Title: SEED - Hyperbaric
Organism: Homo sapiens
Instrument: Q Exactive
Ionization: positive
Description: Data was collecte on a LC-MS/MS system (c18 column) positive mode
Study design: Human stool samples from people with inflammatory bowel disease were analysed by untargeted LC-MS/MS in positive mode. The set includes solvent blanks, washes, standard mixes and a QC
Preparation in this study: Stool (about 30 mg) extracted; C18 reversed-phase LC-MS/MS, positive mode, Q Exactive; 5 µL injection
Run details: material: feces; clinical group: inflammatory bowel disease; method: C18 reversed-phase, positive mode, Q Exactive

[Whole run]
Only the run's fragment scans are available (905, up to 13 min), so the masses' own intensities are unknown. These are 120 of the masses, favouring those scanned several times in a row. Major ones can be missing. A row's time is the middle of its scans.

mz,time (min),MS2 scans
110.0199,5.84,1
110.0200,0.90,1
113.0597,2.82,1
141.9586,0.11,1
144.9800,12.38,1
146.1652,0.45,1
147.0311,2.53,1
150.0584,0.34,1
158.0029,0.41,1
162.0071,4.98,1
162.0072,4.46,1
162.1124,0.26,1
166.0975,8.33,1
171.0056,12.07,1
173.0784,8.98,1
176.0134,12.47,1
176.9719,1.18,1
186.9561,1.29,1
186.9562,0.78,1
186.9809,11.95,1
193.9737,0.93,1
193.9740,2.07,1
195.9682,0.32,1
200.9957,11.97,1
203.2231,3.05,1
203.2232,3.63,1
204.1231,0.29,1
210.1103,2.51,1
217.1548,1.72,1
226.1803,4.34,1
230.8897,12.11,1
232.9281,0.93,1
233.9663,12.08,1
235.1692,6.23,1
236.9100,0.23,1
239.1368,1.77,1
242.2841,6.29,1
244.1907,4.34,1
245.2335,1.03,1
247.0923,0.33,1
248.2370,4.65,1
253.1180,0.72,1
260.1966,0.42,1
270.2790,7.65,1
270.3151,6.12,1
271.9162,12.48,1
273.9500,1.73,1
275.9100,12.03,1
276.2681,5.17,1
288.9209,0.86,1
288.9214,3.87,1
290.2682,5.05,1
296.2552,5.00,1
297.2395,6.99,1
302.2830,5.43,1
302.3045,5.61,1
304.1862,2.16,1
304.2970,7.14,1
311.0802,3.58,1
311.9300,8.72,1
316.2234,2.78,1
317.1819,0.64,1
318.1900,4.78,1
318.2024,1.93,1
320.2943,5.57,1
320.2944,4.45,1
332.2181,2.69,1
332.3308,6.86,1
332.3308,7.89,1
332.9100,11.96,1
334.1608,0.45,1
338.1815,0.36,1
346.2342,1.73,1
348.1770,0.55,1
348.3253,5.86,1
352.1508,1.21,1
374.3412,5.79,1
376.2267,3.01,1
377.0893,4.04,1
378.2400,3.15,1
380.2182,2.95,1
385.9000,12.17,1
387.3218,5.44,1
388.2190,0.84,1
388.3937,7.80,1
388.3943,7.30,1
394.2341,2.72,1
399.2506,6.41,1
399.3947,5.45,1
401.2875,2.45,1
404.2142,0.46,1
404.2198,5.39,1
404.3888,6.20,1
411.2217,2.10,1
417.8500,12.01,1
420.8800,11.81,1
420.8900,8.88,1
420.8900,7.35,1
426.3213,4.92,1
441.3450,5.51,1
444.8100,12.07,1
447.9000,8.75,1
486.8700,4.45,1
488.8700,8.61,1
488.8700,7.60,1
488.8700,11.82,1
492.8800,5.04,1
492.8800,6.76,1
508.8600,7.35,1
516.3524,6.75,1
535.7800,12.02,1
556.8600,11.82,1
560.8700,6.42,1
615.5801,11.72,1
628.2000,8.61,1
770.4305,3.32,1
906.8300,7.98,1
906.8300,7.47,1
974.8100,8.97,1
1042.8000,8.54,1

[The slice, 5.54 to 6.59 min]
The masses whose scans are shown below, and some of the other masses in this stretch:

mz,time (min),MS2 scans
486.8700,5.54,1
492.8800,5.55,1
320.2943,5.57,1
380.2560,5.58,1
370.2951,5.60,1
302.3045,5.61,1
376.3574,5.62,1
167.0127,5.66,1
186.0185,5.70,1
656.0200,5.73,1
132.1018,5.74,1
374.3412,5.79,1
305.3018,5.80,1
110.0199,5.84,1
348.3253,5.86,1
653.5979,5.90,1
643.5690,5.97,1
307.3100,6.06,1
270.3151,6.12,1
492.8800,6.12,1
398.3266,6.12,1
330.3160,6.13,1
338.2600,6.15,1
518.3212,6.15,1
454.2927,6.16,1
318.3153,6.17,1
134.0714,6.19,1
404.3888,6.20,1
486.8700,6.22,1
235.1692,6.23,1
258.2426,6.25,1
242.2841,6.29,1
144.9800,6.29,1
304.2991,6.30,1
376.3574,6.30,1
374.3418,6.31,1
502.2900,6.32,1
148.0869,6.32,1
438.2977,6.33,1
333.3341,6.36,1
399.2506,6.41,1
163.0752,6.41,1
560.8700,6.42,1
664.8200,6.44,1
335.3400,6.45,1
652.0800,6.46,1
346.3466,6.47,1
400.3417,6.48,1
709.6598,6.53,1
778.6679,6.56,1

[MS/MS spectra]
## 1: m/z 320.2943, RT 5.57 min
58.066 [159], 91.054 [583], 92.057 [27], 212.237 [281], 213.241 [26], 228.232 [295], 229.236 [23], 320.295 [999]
Likely formula C21H38NO ([M]+, ion C21H38NO+).
Annotated peaks:
  58.066: C3H8N+
  91.054: C7H7+
  212.237: C14H30N+
  228.232: C14H30NO+
  320.295: precursor

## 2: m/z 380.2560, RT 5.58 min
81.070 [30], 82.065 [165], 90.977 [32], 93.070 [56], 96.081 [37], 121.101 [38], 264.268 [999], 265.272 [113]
[M+H]+ of SPBP 18:1;O2, C18H38NO5P; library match, given at the level the spectrum supports.
Annotated peaks:
  81.070: C6H9+
  82.065: C5H8N+
  93.070: C7H9+
  96.081: C6H10N+
  121.101: C9H13+

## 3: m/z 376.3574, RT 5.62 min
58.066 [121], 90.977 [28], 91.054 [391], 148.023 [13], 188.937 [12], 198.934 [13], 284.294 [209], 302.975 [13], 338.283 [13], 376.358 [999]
Likely formula C25H46NO ([M]+, ion C25H46NO+).
Annotated peaks:
  58.066: C3H8N+
  91.054: C7H7+
  284.294: C18H38NO+
  376.358: precursor
Candidates for C25H46NO [M]+, with the chance of each:
  C[N+](C)(CCCCCCCCCCCCCCCCO)Cc1ccccc1 (in silico) (18%)
  other (82%)

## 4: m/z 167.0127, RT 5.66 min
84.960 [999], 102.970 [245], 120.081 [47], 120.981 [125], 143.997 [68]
Likely inorganic or metal-containing ion.

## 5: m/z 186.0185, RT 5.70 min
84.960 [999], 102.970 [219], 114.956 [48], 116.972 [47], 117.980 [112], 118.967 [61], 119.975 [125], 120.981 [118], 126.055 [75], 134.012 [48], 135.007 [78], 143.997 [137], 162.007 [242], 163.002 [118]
Probably not a sample metabolite as such: calcium adduct ion, CaC4H8N3O3+.

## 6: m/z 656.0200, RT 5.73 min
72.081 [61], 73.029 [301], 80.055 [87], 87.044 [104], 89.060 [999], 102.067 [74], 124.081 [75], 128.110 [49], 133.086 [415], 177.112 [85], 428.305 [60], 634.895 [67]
Candidate ion formulas, none certain: C20H18NO24+, score 0.12.

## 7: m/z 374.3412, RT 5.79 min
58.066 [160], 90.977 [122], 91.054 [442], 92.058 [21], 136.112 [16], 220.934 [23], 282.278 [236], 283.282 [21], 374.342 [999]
Likely formula C25H44NO ([M]+, ion C25H44NO+).
Annotated peaks:
  58.066: C3H8N+
  91.054: C7H7+
  374.342: precursor
Candidates for C25H44NO [M]+, with the chance of each:
  benzyl-hexadecanoyl-dimethylazanium, CCCCCCCCCCCCCCCC(=O)[N+](C)(C)Cc1ccccc1 (16%)
  CC(=O)CCCCCCCCCCCCCC[N+](C)(C)Cc1ccccc1 (in silico) (14%)
  other (70%)

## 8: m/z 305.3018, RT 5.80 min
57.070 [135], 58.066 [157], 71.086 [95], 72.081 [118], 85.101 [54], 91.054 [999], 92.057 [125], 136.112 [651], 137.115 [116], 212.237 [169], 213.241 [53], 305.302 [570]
Not annotated.

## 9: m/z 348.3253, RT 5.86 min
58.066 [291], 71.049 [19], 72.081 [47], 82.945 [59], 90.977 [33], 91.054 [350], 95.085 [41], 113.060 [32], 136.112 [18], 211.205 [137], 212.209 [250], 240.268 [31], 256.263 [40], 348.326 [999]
Likely formula C23H42NO ([M]+, ion C23H42NO+). Likely class: Benzene and substituted derivatives.
Annotated peaks:
  58.066: C3H8N+
  71.049: C4H7O+
  72.081: C4H10N+
  91.054: C7H7+
  95.085: C7H11+
  136.112: C9H14N+
  211.205: C14H27O+
  240.268: C16H34N+
  256.263: C16H34NO+
  348.326: precursor
Candidates for C23H42NO [M]+, with the chance of each:
  CCCCCCCCCCCCC(O)C[N+](C)(C)Cc1ccccc1 (in silico) (14%)
  CCCCCCCCCCCC(O)CC[N+](C)(C)Cc1ccccc1 (in silico) (7%)
  other (79%)

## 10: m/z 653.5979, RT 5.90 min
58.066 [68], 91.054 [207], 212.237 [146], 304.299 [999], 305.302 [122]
Candidate ion formulas, none certain: C43H77N2O2+, score 0.83. The first would be C43H76N2O2 as [M+H]+. Under C43H77N2O2+: peaks explained: 304.299 C21H38N+, 212.237 C14H30N+, 91.054 C7H7+, 58.066 C3H8N+.

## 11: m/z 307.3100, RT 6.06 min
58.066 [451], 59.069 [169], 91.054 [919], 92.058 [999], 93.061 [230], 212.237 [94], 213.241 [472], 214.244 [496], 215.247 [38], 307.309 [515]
No annotation.

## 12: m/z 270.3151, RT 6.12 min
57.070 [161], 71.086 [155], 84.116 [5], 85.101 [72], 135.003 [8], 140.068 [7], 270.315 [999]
The ion is C18H40N+.
Annotated peaks:
  57.070: C4H9+
  71.086: C5H11+
  85.101: C6H13+
  270.315: precursor

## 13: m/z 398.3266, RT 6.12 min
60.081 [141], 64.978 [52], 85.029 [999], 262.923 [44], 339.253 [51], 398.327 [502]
Level 3: CAR 16:1 | C23H43NO4 | [M+H]+.
Annotated peaks:
  60.081: C3H10N+
  85.029: C4H5O2+
  339.253: C20H35O4+
  398.327: precursor

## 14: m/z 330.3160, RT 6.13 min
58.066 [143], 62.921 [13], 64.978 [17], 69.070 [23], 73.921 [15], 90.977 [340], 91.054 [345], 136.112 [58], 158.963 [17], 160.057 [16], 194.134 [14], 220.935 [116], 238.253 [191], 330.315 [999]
Best ion formula, uncertain: C23H40N+.
Annotated peaks:
  58.066: C3H8N+
  69.070: C5H9+
  91.054: C7H7+
  136.112: C9H14N+
  238.253: C16H32N+
  330.315: precursor

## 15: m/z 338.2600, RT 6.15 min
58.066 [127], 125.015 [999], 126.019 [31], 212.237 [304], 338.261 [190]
Likely formula C21H37ClN ([M]+, ion C21H37ClN+). Likely class: Benzene and substituted derivatives.
Annotated peaks:
  58.066: C3H8N+
  125.015: C7H6Cl+
  212.237: C14H30N+
  338.261: precursor
Candidates for C21H37ClN [M]+, with the chance of each:
  [chloro(phenyl)methyl]-dodecyl-dimethylazanium, CCCCCCCCCCCC[N+](C)(C)C(Cl)c1ccccc1 (15%)
  (4-chlorophenyl)methyl-dodecyl-dimethylazanium, CCCCCCCCCCCC[N+](C)(C)Cc1ccc(Cl)cc1 (9%)
  other (76%)

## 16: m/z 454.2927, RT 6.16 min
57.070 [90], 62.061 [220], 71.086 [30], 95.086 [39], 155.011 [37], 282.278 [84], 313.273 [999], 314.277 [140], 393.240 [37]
[M+H]+ of LPE 16:0, C21H44NO7P (rule-based lipid annotation).
Annotated peaks:
  57.070: C4H9+
  62.061: C2H8NO+
  282.278: C18H36NO+
  313.273: C19H37O3+

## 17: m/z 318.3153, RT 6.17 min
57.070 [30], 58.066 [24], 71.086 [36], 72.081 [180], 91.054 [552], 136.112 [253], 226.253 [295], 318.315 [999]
The ion is C22H40N+.
Annotated peaks:
  57.070: C4H9+
  58.066: C3H8N+
  71.086: C5H11+
  72.081: C4H10N+
  91.054: C7H7+
  136.112: C9H14N+
  226.253: C15H32N+
  318.315: precursor

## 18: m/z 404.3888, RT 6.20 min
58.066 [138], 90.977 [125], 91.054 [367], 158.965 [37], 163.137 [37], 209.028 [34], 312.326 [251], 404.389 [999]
Likely formula C27H50NO ([M]+, ion C27H50NO+).
Annotated peaks:
  58.066: C3H8N+
  91.054: C7H7+
  312.326: C20H42NO+
  404.389: precursor
Candidates for C27H50NO [M]+, with the chance of each:
  C[N+](C)(CCCCCCCCCCCCCCCCCCO)Cc1ccccc1 (in silico) (22%)
  other (78%)

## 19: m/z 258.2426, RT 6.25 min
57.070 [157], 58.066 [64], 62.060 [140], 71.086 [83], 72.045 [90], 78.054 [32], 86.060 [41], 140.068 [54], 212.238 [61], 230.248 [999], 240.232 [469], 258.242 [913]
Likely formula C15H31NO2 ([M+H]+, ion C15H32NO2+).
Annotated peaks:
  57.070: C4H9+
  58.066: C3H8N+
  62.060: C2H8NO+
  71.086: C5H11+
  72.045: C3H6NO+
  86.060: C4H8NO+
  212.238: C14H30N+
  230.248: C14H32NO+
  240.232: C15H30NO+
  258.242: precursor
Candidates for C15H31NO2 [M+H]+, with the chance of each:
  CCCCCCCCCCCCN(C=O)CCO (in silico) (20%)
  other (80%)

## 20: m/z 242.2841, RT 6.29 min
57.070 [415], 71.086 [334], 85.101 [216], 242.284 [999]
The ion is C16H36N+.
Annotated peaks:
  57.070: C4H9+
  71.086: C5H11+
  85.101: C6H13+
  242.284: precursor

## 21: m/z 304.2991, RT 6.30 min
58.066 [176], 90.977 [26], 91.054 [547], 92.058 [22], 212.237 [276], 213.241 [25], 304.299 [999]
[M]+ of C21H38N: Benzododecinium, CCCCCCCCCCCC[N+](C)(C)Cc1ccccc1, or an isomer much like it.
Annotated peaks:
  58.066: C3H8N+
  91.054: C7H7+
  212.237: C14H30N+
  304.299: precursor

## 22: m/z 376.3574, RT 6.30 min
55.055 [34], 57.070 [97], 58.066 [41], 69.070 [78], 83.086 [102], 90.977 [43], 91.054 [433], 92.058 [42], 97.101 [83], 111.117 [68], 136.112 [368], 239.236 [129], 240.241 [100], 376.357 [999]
Likely formula C25H46NO ([M]+, ion C25H46NO+).
Annotated peaks:
  55.055: C4H7+
  57.070: C4H9+
  58.066: C3H8N+
  69.070: C5H9+
  83.086: C6H11+
  91.054: C7H7+
  97.101: C7H13+
  111.117: C8H15+
  136.112: C9H14N+
  239.236: C16H31O+
  376.357: precursor
Candidates for C25H46NO [M]+, with the chance of each:
  CCCCCCCCCCCCCCCC(O)[N+](C)(C)Cc1ccccc1 (in silico) (12%)
  benzyl-(2-hydroxyhexadecyl)-dimethylazanium, CCCCCCCCCCCCCCC(O)C[N+](C)(C)Cc1ccccc1 (3%)
  other (85%)

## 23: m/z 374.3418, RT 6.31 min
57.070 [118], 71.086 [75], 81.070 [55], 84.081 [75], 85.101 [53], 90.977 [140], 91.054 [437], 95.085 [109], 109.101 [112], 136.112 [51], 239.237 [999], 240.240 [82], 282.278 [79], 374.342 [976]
Likely formula C25H44NO ([M]+, ion C25H44NO+).
Annotated peaks:
  57.070: C4H9+
  71.086: C5H11+
  81.070: C6H9+
  84.081: C5H10N+
  85.101: C6H13+
  91.054: C7H7+
  95.085: C7H11+
  109.101: C8H13+
  136.112: C9H14N+
  239.237: C16H31O+
  282.278: C18H36NO+
  374.342: precursor
Candidates for C25H44NO [M]+, with the chance of each:
  CCCCCCCCCCCC(=O)CCCC[N+](C)(C)Cc1ccccc1 (in silico) (15%)
  CCCCCCCCCCCCC(=O)CCC[N+](C)(C)Cc1ccccc1 (in silico) (6%)
  other (79%)

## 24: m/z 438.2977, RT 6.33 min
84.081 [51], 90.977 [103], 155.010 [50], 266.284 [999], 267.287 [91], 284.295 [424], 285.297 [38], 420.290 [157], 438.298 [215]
Likely formula C21H44NO6P ([M+H]+, ion C21H45NO6P+). Likely class: Glycerophospholipids.
Annotated peaks:
  84.081: C5H10N+
  155.010: C3H8O5P+
  266.284: C18H36N+
  284.295: C18H38NO+
  438.298: precursor

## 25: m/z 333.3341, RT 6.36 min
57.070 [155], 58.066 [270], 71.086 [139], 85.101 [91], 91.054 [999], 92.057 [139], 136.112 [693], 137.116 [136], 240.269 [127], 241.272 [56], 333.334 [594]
Best ion formula, uncertain: C23H42N+. What was isolated is the M+1 isotope of that ion.

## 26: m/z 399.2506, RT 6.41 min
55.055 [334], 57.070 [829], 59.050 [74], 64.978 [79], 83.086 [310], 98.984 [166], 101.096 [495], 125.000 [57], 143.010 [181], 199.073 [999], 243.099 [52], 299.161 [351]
The ion is C18H40O7P+.
Annotated peaks:
  55.055: C4H7+
  57.070: C4H9+
  59.050: C3H7O+
  83.086: C6H11+
  98.984: H4O4P+
  101.096: C6H13O+
  125.000: C2H6O4P+
  143.010: C2H8O5P+
  199.073: C6H16O5P+
  243.099: C8H20O6P+
  299.161: C12H28O6P+

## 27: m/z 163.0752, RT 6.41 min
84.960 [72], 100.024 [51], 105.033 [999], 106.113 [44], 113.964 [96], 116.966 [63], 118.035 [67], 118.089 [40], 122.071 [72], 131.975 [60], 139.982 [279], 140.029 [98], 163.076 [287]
The ion is C10H11O2+.
Annotated peaks:
  105.033: C7H5O+
  163.076: precursor
Candidates, with the chance of each:
  3-hydroxypropyl benzoate, O=C(OCCCO)c1ccccc1 as [M+H-H2O]+ (5%)
  Benzoylacetone, CC(=O)CC(=O)c1ccccc1 as [M+H]+ (5%)
  Allyl benzoate, C=CCOC(=O)c1ccccc1 as [M+H]+ (4%)
  other (86%)

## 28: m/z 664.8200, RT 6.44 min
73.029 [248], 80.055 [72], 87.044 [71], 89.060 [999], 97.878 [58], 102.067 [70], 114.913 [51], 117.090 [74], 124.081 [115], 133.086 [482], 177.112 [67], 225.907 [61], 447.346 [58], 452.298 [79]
Unassigned.

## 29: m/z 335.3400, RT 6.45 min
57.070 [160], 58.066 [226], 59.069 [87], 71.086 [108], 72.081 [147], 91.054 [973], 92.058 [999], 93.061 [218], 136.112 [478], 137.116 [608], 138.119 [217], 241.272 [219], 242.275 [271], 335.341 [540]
Unassigned.

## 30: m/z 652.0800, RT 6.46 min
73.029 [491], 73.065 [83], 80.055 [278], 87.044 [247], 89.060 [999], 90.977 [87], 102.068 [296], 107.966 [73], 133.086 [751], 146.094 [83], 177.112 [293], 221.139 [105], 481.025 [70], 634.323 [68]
Unassigned.

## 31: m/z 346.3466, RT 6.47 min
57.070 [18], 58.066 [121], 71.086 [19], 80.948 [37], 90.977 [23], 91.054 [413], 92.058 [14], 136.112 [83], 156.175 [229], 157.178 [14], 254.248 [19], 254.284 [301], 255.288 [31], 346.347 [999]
The ion is C24H44N+.
Annotated peaks:
  57.070: C4H9+
  58.066: C3H8N+
  71.086: C5H11+
  91.054: C7H7+
  136.112: C9H14N+
  156.175: C10H22N+
  254.284: C17H36N+
  346.347: precursor

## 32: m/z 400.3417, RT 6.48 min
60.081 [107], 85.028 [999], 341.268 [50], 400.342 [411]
The ion is C23H46NO4+.
Annotated peaks:
  60.081: C3H10N+
  85.028: C4H5O2+
  341.268: C20H37O4+
  400.342: precursor

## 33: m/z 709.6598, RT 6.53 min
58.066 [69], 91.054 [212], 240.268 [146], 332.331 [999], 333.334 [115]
Candidate ion formulas, none certain: C47H85N2O2+, score 0.67. Under C47H85N2O2+: assigned product ions: 332.331 C23H42N+, 240.268 C16H34N+, 91.054 C7H7+, 58.066 C3H8N+.

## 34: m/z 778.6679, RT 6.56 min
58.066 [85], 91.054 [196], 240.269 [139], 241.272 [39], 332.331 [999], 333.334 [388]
No confident match or formula.

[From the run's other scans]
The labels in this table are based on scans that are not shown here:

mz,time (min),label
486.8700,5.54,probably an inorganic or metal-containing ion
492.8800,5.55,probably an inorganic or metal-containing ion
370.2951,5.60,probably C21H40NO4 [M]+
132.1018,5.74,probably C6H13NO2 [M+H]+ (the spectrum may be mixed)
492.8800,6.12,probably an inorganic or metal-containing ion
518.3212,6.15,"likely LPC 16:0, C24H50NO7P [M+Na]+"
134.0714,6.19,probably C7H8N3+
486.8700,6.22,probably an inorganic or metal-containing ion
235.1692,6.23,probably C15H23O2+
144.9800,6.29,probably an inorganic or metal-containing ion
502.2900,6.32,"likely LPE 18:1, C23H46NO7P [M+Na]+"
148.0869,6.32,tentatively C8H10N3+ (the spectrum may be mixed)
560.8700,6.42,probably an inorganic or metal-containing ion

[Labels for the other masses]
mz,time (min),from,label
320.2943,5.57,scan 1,probably C21H38NO [M]+
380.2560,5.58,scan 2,"putatively SPBP 18:1;O2, C18H38NO5P [M+H]+"
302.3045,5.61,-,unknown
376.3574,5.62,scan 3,probably C25H46NO [M]+
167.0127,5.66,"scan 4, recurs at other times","probably an inorganic or metal-containing ion (perhaps background, or a peak's tail)"
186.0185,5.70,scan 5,probably a calcium adduct ion
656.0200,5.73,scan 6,unknown
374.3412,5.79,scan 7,probably C25H44NO [M]+
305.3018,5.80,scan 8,unknown
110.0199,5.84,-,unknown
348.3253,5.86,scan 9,probably C23H42NO [M]+
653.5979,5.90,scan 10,unknown
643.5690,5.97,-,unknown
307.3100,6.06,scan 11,unknown
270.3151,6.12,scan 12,C18H40N+
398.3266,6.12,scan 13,"CAR 16:1, C23H43NO4 [M+H]+"
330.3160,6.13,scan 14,tentatively C23H40N+
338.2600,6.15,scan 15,probably C21H37ClN [M]+
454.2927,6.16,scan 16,"LPE 16:0, C21H44NO7P [M+H]+"
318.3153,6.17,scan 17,C22H40N+
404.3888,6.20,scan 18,probably C27H50NO [M]+
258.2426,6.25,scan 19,probably C15H31NO2 [M+H]+
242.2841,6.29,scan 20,C16H36N+
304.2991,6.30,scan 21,"Benzododecinium or an isomer, C21H38N [M]+, usually a lab contaminant"
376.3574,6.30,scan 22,probably C25H46NO [M]+
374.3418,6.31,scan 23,probably C25H44NO [M]+
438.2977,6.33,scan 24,probably C21H44NO6P [M+H]+
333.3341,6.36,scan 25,perhaps an isotope peak of C23H42N+
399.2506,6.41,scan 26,C18H40O7P+
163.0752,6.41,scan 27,C10H11O2+
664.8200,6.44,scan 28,unknown
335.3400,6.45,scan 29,unknown
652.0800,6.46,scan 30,unknown
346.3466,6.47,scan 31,C24H44N+
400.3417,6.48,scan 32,C23H46NO4+
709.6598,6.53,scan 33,unknown
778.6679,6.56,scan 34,unknown